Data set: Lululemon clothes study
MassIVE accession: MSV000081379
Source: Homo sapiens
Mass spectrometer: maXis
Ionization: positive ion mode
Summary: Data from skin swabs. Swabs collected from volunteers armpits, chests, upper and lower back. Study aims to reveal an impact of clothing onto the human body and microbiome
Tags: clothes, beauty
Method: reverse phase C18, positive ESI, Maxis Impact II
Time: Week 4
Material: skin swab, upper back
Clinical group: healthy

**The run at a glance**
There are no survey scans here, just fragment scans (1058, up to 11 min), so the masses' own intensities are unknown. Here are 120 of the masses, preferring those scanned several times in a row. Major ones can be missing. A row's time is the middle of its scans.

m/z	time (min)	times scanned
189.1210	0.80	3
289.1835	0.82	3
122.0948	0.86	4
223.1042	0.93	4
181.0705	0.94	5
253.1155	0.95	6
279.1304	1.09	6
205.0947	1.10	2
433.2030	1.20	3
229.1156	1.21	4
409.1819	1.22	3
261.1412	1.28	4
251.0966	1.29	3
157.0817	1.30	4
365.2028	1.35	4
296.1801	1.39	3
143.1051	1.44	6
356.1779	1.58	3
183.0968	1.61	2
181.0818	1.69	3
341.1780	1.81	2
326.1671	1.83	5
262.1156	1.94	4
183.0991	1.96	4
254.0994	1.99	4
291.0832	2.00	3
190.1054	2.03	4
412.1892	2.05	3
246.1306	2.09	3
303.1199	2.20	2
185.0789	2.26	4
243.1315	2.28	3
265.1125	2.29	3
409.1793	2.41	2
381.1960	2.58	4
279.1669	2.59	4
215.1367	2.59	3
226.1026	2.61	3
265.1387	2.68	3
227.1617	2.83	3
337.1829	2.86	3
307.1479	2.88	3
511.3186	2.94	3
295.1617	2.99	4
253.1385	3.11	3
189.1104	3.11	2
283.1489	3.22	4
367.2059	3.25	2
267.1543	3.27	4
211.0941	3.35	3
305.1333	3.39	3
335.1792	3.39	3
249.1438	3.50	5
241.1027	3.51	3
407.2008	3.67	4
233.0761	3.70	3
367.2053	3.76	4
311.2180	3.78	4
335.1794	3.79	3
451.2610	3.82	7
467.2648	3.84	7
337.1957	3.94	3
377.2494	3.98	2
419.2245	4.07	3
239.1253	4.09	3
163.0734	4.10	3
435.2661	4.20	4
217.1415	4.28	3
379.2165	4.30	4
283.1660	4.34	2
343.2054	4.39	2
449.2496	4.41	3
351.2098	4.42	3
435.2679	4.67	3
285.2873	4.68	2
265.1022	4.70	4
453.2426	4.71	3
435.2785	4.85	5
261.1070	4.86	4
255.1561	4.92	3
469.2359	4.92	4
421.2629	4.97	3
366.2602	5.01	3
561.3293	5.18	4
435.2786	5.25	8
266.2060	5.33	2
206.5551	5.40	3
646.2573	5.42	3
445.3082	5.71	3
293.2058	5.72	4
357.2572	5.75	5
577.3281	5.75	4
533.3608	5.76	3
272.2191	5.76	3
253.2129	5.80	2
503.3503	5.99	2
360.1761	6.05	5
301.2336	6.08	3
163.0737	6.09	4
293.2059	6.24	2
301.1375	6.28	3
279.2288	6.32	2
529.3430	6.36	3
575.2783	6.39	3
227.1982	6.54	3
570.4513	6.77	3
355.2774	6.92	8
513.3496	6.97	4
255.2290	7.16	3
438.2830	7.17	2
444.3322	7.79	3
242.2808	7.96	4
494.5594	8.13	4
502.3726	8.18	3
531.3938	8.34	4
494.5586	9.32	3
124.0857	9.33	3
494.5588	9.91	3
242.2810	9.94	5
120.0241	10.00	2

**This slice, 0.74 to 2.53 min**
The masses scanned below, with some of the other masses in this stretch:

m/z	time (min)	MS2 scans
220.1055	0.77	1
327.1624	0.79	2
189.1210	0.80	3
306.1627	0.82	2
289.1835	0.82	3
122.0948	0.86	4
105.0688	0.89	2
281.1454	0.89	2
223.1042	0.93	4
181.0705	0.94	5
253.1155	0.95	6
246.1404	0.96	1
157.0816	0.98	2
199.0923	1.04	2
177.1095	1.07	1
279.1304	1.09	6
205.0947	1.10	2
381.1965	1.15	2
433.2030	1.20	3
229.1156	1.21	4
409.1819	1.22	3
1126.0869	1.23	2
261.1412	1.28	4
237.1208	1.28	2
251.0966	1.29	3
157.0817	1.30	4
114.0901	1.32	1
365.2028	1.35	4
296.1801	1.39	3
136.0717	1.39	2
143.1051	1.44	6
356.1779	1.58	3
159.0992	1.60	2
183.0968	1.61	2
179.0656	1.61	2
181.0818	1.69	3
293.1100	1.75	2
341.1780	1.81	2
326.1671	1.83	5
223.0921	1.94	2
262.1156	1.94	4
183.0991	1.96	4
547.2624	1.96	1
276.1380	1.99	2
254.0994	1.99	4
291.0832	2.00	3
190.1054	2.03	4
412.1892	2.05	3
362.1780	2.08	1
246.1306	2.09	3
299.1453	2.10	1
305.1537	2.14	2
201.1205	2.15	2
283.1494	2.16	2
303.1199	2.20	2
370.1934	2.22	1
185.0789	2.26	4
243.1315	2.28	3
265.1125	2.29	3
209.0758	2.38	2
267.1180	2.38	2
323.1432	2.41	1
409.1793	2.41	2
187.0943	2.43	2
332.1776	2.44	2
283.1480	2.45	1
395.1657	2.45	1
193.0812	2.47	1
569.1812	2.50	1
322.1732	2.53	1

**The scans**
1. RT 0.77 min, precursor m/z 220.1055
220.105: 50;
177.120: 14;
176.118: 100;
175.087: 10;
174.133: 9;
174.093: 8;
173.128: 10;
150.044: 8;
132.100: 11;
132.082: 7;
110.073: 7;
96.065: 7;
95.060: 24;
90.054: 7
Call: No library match. Tentative formulas, best first: C11H14N3O2+ 0.08. Low-mass fragments fit 90.054 C3H8NO2+.

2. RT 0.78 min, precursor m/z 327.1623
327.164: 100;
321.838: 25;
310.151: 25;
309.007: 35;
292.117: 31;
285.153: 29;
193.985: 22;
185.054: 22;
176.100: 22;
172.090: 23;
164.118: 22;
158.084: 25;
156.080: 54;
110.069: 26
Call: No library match. No formula scored well. Losses from the precursor: C2H2O to 285.153.

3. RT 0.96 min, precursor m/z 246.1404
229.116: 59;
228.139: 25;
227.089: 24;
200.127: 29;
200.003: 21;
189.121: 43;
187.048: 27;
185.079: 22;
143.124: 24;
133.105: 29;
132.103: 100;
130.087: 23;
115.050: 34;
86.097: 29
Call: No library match. No formula scored well. Low-mass fragments fit 86.097 C5H12N+. Commonly read as 86.097 (leucine or isoleucine immonium), though other structures fit.

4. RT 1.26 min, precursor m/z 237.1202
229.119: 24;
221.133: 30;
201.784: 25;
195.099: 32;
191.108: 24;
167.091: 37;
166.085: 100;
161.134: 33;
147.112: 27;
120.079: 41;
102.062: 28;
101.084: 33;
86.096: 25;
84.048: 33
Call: Composition C12H17N2O3+; not identified further. A better scan would help confirm this.

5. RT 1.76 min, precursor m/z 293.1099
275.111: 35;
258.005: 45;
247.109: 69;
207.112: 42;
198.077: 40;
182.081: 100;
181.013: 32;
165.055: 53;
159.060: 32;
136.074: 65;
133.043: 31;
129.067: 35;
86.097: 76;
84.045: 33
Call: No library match. No formula scored well. Losses from the precursor: C3H2O3 to 207.112. Low-mass fragments fit 86.097 C5H12N+. Commonly read as 86.097 (leucine or isoleucine immonium), though other structures fit.

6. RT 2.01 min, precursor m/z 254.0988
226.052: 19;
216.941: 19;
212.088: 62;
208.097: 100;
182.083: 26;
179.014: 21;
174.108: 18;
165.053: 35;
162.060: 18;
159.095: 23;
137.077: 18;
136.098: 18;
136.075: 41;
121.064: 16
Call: Tentative composition C12H16NO5+. A better scan would help confirm this.

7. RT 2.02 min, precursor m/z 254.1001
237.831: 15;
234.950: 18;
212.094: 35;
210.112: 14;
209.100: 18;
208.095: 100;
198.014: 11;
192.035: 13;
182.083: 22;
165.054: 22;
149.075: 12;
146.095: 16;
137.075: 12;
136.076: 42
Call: [M+H]+ of C12H15NO5; a weak lead is N-Lactoyl-tyrosine (N-Lac-Tyr), CC(O)C(=O)NC(Cc1ccc(O)cc1)C(=O)O or something close to it.
Peaks: 136.076: C8H10NO+ | 146.095: C10H12N+ | 165.054: C9H9O3+ | 182.083: C9H12NO3+ | 208.095: C11H14NO3+ | 210.112: C11H16NO3+ | 212.094: C10H14NO4+
Candidates for C12H15NO5 [M+H]+, with the chance of each: N-Lactoyl-tyrosine (N-Lac-Tyr), CC(O)C(=O)NC(Cc1ccc(O)cc1)C(=O)O (40%) | COCC(=O)NC(Cc1ccc(O)cc1)C(=O)O (13%) | other (47%)

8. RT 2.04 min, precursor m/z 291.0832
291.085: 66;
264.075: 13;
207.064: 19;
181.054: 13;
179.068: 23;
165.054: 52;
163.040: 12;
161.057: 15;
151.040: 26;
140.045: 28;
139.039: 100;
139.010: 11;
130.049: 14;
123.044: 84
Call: Tentative composition C15H15O6+.
Peaks: 123.044: C7H7O2+ | 139.039: C7H7O3+ | 151.040: C8H7O3+ | 163.040: C9H7O3+ | 165.054: C9H9O3+ | 179.068: C10H11O3+ | 207.064: C11H11O4+ | 291.085: precursor
Candidates for C15H14O6 [M+H]+, with the chance of each: epicatechin, Oc1cc(O)c2c(c1)OC(c1ccc(O)c(O)c1)C(O)C2 (26%) | 2-(2,3-dihydroxyphenyl)-3,4-dihydro-2H-chromene-3,5,7-triol, Oc1cc(O)c2c(c1)OC(c1cccc(O)c1O)C(O)C2 (5%) | other (69%)

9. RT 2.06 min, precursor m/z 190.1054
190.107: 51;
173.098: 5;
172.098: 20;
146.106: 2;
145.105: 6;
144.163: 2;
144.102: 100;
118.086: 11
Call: Composition C8H16NO4+; not identified further. A better scan would help confirm this.
Peaks: 118.086: C5H12NO2+ | 144.102: C7H14NO2+ | 172.098: C8H14NO3+ | 190.107: precursor

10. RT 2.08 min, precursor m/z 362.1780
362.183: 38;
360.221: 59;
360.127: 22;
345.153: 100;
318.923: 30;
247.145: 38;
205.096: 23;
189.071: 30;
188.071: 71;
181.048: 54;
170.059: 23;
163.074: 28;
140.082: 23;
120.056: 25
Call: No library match. No formula scored well. Losses from the precursor: NH3 to 345.153.

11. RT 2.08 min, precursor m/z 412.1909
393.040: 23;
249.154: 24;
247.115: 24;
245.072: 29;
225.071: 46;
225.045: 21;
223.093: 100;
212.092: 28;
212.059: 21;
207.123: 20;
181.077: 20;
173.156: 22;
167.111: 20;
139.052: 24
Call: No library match. No formula scored well. Low-mass fragments fit 173.156 C10H21O2+.

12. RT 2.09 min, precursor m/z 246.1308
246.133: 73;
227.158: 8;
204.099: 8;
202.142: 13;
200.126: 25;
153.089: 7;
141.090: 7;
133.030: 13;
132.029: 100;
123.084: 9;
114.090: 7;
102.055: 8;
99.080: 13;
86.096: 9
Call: Tentative composition C11H20NO5+. A better scan would help confirm this.
Peaks: 86.096: C5H12N+ | 99.080: C6H11O+ | 102.055: C4H8NO2+ | 114.090: C6H12NO+ | 132.029: C4H6NO4+ | 141.090: C8H13O2+ | 153.089: C9H13O2+ | 200.126: C10H18NO3+ | 202.142: C10H20NO3+ | 246.133: precursor

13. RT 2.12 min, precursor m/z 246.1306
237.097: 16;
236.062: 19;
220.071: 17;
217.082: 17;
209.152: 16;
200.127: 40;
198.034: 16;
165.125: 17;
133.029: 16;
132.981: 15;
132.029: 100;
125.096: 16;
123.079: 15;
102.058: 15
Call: Tentative composition C11H20NO5+. A better scan would help confirm this.

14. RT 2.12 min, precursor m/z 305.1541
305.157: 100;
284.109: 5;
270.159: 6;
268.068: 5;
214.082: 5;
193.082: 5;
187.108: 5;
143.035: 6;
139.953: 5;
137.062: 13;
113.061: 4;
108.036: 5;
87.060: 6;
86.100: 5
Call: Tentative composition C12H26NaO7+. Another ion of the same compound would help confirm this.

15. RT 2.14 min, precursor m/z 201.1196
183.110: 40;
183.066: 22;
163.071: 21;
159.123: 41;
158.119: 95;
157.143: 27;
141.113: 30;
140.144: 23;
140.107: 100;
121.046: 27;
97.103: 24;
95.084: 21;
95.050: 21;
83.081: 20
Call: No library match. No formula scored well. Losses from the precursor: H2O to 183.110. Low-mass fragments fit 140.144 C9H18N+.

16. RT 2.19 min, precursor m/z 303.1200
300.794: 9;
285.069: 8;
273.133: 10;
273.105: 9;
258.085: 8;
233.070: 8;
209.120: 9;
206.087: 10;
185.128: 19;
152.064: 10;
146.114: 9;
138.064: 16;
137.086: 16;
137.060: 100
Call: Tentative composition C17H19O5+. A better scan would help confirm this.
Peaks: 137.060: C8H9O2+

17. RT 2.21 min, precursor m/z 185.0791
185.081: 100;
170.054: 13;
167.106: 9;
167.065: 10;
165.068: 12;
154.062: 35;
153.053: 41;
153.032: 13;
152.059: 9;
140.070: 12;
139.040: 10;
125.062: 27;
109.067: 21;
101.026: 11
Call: Likely formula C9H12O4 ([M+H]+, ion C9H13O4+).

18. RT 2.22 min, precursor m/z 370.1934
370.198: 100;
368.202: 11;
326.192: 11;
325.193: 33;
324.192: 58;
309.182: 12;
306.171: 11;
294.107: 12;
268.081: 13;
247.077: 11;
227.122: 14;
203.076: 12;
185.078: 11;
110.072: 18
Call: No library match. No formula scored well.

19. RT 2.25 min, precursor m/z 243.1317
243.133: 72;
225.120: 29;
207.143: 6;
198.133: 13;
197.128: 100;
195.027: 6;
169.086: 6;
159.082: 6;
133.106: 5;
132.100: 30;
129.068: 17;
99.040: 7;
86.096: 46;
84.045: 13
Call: [M+H]+ of C11H18N2O4; a weak lead is Pyroglutamylleucine, CC(C)CC(NC(=O)C1CCC(=O)N1)C(=O)O or something close to it. Likely class: Carboxylic acids and derivatives.
Peaks: 84.045: C4H6NO+ | 86.096: C5H12N+ | 129.068: C10H9+ | 132.100: C6H14NO2+ | 169.086: C9H13O3+ | 197.128: C10H17N2O2+ | 243.133: precursor
Candidates for C11H18N2O4 [M+H]+, with the chance of each: Pyroglutamylleucine, CC(C)CC(NC(=O)C1CCC(=O)N1)C(=O)O (43%) | PyroglutamylIsoleucine, CCC(C)C(NC(=O)C1CCC(=O)N1)C(=O)O (9%) | other (48%)

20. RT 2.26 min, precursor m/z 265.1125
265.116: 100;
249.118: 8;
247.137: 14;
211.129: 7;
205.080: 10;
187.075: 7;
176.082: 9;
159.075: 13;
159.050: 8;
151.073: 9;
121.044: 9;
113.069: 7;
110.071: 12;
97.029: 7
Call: Appears at about the same time as scan 19, and the two masses fit one molecule, C11H18N2O4, as [M+H]+ there and [M+Na]+ here. That would make the ion C11H18N2NaO4+.
Peaks: 97.029: C5H5O2+ | 113.069: C3H10N2NaO+ | 187.075: C10H12NaO2+ | 265.116: precursor

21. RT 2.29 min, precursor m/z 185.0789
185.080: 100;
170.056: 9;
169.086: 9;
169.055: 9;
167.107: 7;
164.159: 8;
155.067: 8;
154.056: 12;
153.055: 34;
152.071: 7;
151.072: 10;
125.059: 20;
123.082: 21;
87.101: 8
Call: Composition C9H13O4+; not identified further. A better scan would help confirm this.

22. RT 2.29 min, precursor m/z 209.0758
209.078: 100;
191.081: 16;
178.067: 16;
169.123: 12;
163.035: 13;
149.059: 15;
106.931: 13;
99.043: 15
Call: Tentative composition C9H14NaO4+. A better scan would help confirm this.

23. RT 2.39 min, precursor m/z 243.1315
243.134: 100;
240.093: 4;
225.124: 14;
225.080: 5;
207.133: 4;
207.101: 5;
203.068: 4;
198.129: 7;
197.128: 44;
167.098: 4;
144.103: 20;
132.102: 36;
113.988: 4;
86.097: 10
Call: Tentative composition C11H19N2O4+.
Peaks: 86.097: C5H12N+ | 132.102: C6H14NO2+ | 144.103: C7H14NO2+ | 197.128: C10H17N2O2+ | 225.124: C11H17N2O3+ | 243.134: precursor
Candidates for C11H18N2O4 [M+H]+, with the chance of each: Pyroglutamylleucine, CC(C)CC(NC(=O)C1CCC(=O)N1)C(=O)O (39%) | other (61%)

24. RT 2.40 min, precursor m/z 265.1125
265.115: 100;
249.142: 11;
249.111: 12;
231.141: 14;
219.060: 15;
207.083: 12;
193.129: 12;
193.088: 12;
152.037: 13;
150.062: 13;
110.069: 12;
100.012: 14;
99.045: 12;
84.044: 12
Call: Comes out with scan 19, and together they fit one molecule, C11H18N2O4, as [M+H]+ there and [M+Na]+ here. So this ion is probably C11H18N2NaO4+.

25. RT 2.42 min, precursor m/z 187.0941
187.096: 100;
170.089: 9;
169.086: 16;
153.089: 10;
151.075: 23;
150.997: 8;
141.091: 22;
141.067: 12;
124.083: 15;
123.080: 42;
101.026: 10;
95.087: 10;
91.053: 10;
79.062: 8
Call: Composition C9H15O4+; not identified further. A better scan would help confirm this.

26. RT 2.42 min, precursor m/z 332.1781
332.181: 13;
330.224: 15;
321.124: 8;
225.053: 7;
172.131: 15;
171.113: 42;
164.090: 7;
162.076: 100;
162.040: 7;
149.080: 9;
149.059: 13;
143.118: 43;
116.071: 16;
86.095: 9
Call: Tentative composition C14H26N3O6+. A better scan would help confirm this.
Peaks: 86.095: C5H12N+ | 116.071: C5H10NO2+ | 143.118: C7H15N2O+ | 149.080: C6H13O4+ | 162.040: C5H8NO5+ | 162.076: C6H12NO4+ | 171.113: C8H15N2O2+ | 332.181: precursor

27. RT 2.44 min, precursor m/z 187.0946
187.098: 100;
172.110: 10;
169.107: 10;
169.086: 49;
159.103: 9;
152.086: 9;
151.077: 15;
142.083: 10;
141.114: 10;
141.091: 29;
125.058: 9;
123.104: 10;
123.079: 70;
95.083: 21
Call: Tentative composition C9H15O4+.
Peaks: 123.079: C8H11O+ | 125.058: C7H9O2+ | 141.091: C8H13O2+ | 151.077: C9H11O2+ | 159.103: C8H15O3+ | 169.086: C9H13O3+ | 187.098: precursor

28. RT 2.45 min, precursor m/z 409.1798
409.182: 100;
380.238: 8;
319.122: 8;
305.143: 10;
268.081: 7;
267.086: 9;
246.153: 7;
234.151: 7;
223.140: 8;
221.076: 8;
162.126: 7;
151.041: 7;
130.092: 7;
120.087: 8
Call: Tentative composition C19H30NaO8+. Another ion of the same compound would help confirm this.

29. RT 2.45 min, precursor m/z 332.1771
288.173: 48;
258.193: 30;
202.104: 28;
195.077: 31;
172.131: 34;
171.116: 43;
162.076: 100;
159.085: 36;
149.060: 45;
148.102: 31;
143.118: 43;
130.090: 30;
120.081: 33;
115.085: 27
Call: Tentative composition C14H26N3O6+. A better scan would help confirm this.
Peaks: 115.085: C5H11N2O+ | 120.081: C8H10N+ | 143.118: C7H15N2O+ | 149.060: C9H9O2+ | 162.076: C6H12NO4+ | 171.116: C13H15+

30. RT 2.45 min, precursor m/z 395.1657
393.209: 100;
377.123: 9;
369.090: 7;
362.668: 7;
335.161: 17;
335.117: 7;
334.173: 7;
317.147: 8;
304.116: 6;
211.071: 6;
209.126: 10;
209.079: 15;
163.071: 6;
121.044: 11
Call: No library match. No formula scored well.

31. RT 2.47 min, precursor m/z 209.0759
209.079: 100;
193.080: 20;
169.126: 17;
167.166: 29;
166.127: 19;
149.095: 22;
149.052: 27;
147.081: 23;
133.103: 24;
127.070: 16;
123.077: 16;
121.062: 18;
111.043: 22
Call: Tentative composition C9H14NaO4+. Another ion of the same compound would help confirm this.

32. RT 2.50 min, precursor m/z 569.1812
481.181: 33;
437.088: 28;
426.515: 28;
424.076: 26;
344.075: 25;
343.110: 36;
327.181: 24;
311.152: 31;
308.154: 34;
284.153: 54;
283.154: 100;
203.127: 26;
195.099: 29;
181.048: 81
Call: Tentative composition C26H33O14+. A better scan would help confirm this.

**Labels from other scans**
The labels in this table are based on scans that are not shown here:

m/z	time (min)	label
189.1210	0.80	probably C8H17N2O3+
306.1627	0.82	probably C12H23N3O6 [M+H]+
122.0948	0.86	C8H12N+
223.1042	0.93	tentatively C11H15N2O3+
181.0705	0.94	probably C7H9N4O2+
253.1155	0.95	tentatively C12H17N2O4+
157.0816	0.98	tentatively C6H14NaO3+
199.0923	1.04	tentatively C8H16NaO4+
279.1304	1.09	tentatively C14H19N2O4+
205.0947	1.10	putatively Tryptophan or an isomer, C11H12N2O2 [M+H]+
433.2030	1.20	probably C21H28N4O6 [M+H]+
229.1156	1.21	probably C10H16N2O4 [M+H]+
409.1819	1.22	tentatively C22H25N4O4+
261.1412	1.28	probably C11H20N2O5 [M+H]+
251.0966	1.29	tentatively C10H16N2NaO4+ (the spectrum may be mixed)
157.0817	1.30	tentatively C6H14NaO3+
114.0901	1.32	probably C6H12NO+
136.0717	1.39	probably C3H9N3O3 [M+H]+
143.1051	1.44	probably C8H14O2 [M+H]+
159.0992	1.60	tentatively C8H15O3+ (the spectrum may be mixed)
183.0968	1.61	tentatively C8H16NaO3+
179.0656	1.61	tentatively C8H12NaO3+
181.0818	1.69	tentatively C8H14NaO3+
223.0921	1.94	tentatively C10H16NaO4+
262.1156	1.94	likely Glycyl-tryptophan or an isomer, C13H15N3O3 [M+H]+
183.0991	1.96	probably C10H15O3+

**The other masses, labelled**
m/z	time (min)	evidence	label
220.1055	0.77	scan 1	not assigned
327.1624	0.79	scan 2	not assigned
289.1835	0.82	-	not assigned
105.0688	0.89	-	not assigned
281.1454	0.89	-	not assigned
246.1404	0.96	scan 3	not assigned
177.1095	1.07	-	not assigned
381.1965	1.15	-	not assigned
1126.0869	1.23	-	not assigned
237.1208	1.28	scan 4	probably C12H17N2O3+
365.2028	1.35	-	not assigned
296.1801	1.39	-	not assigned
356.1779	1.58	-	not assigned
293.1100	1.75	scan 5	not assigned
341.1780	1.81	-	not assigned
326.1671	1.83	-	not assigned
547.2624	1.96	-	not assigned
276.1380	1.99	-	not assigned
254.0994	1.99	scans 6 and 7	tentatively N-Lactoyl-tyrosine (N-Lac-Tyr) or an isomer, C12H15NO5 [M+H]+
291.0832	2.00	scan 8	tentatively C15H15O6+
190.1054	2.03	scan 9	probably C8H16NO4+
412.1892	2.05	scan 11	not assigned
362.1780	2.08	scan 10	not assigned
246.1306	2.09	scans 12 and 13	tentatively C11H20NO5+
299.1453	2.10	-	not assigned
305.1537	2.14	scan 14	tentatively C12H26NaO7+
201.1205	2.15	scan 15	not assigned
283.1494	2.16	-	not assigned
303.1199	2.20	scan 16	tentatively C17H19O5+
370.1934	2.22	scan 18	not assigned
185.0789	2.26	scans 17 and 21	probably C9H12O4 [M+H]+
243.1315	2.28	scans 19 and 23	tentatively Pyroglutamylleucine or an isomer, C11H18N2O4 [M+H]+
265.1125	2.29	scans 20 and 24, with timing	probably [M+Na]+ of the molecule that gives 243.1315 (tentatively Pyroglutamylleucine or an isomer)
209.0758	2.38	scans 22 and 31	tentatively C9H14NaO4+
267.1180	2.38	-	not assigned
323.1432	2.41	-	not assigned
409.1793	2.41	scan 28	tentatively C19H30NaO8+
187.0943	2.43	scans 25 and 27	probably C9H15O4+
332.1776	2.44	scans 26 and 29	tentatively C14H26N3O6+
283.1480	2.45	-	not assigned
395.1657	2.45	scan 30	not assigned
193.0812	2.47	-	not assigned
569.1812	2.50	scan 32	tentatively C26H33O14+
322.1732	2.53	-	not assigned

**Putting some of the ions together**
- At 2.28 min, 2 masses probably come from one molecule, tentatively Pyroglutamylleucine or an isomer (C11H18N2O4): 243.1315 [M+H]+ and 265.1125 [M+Na]+.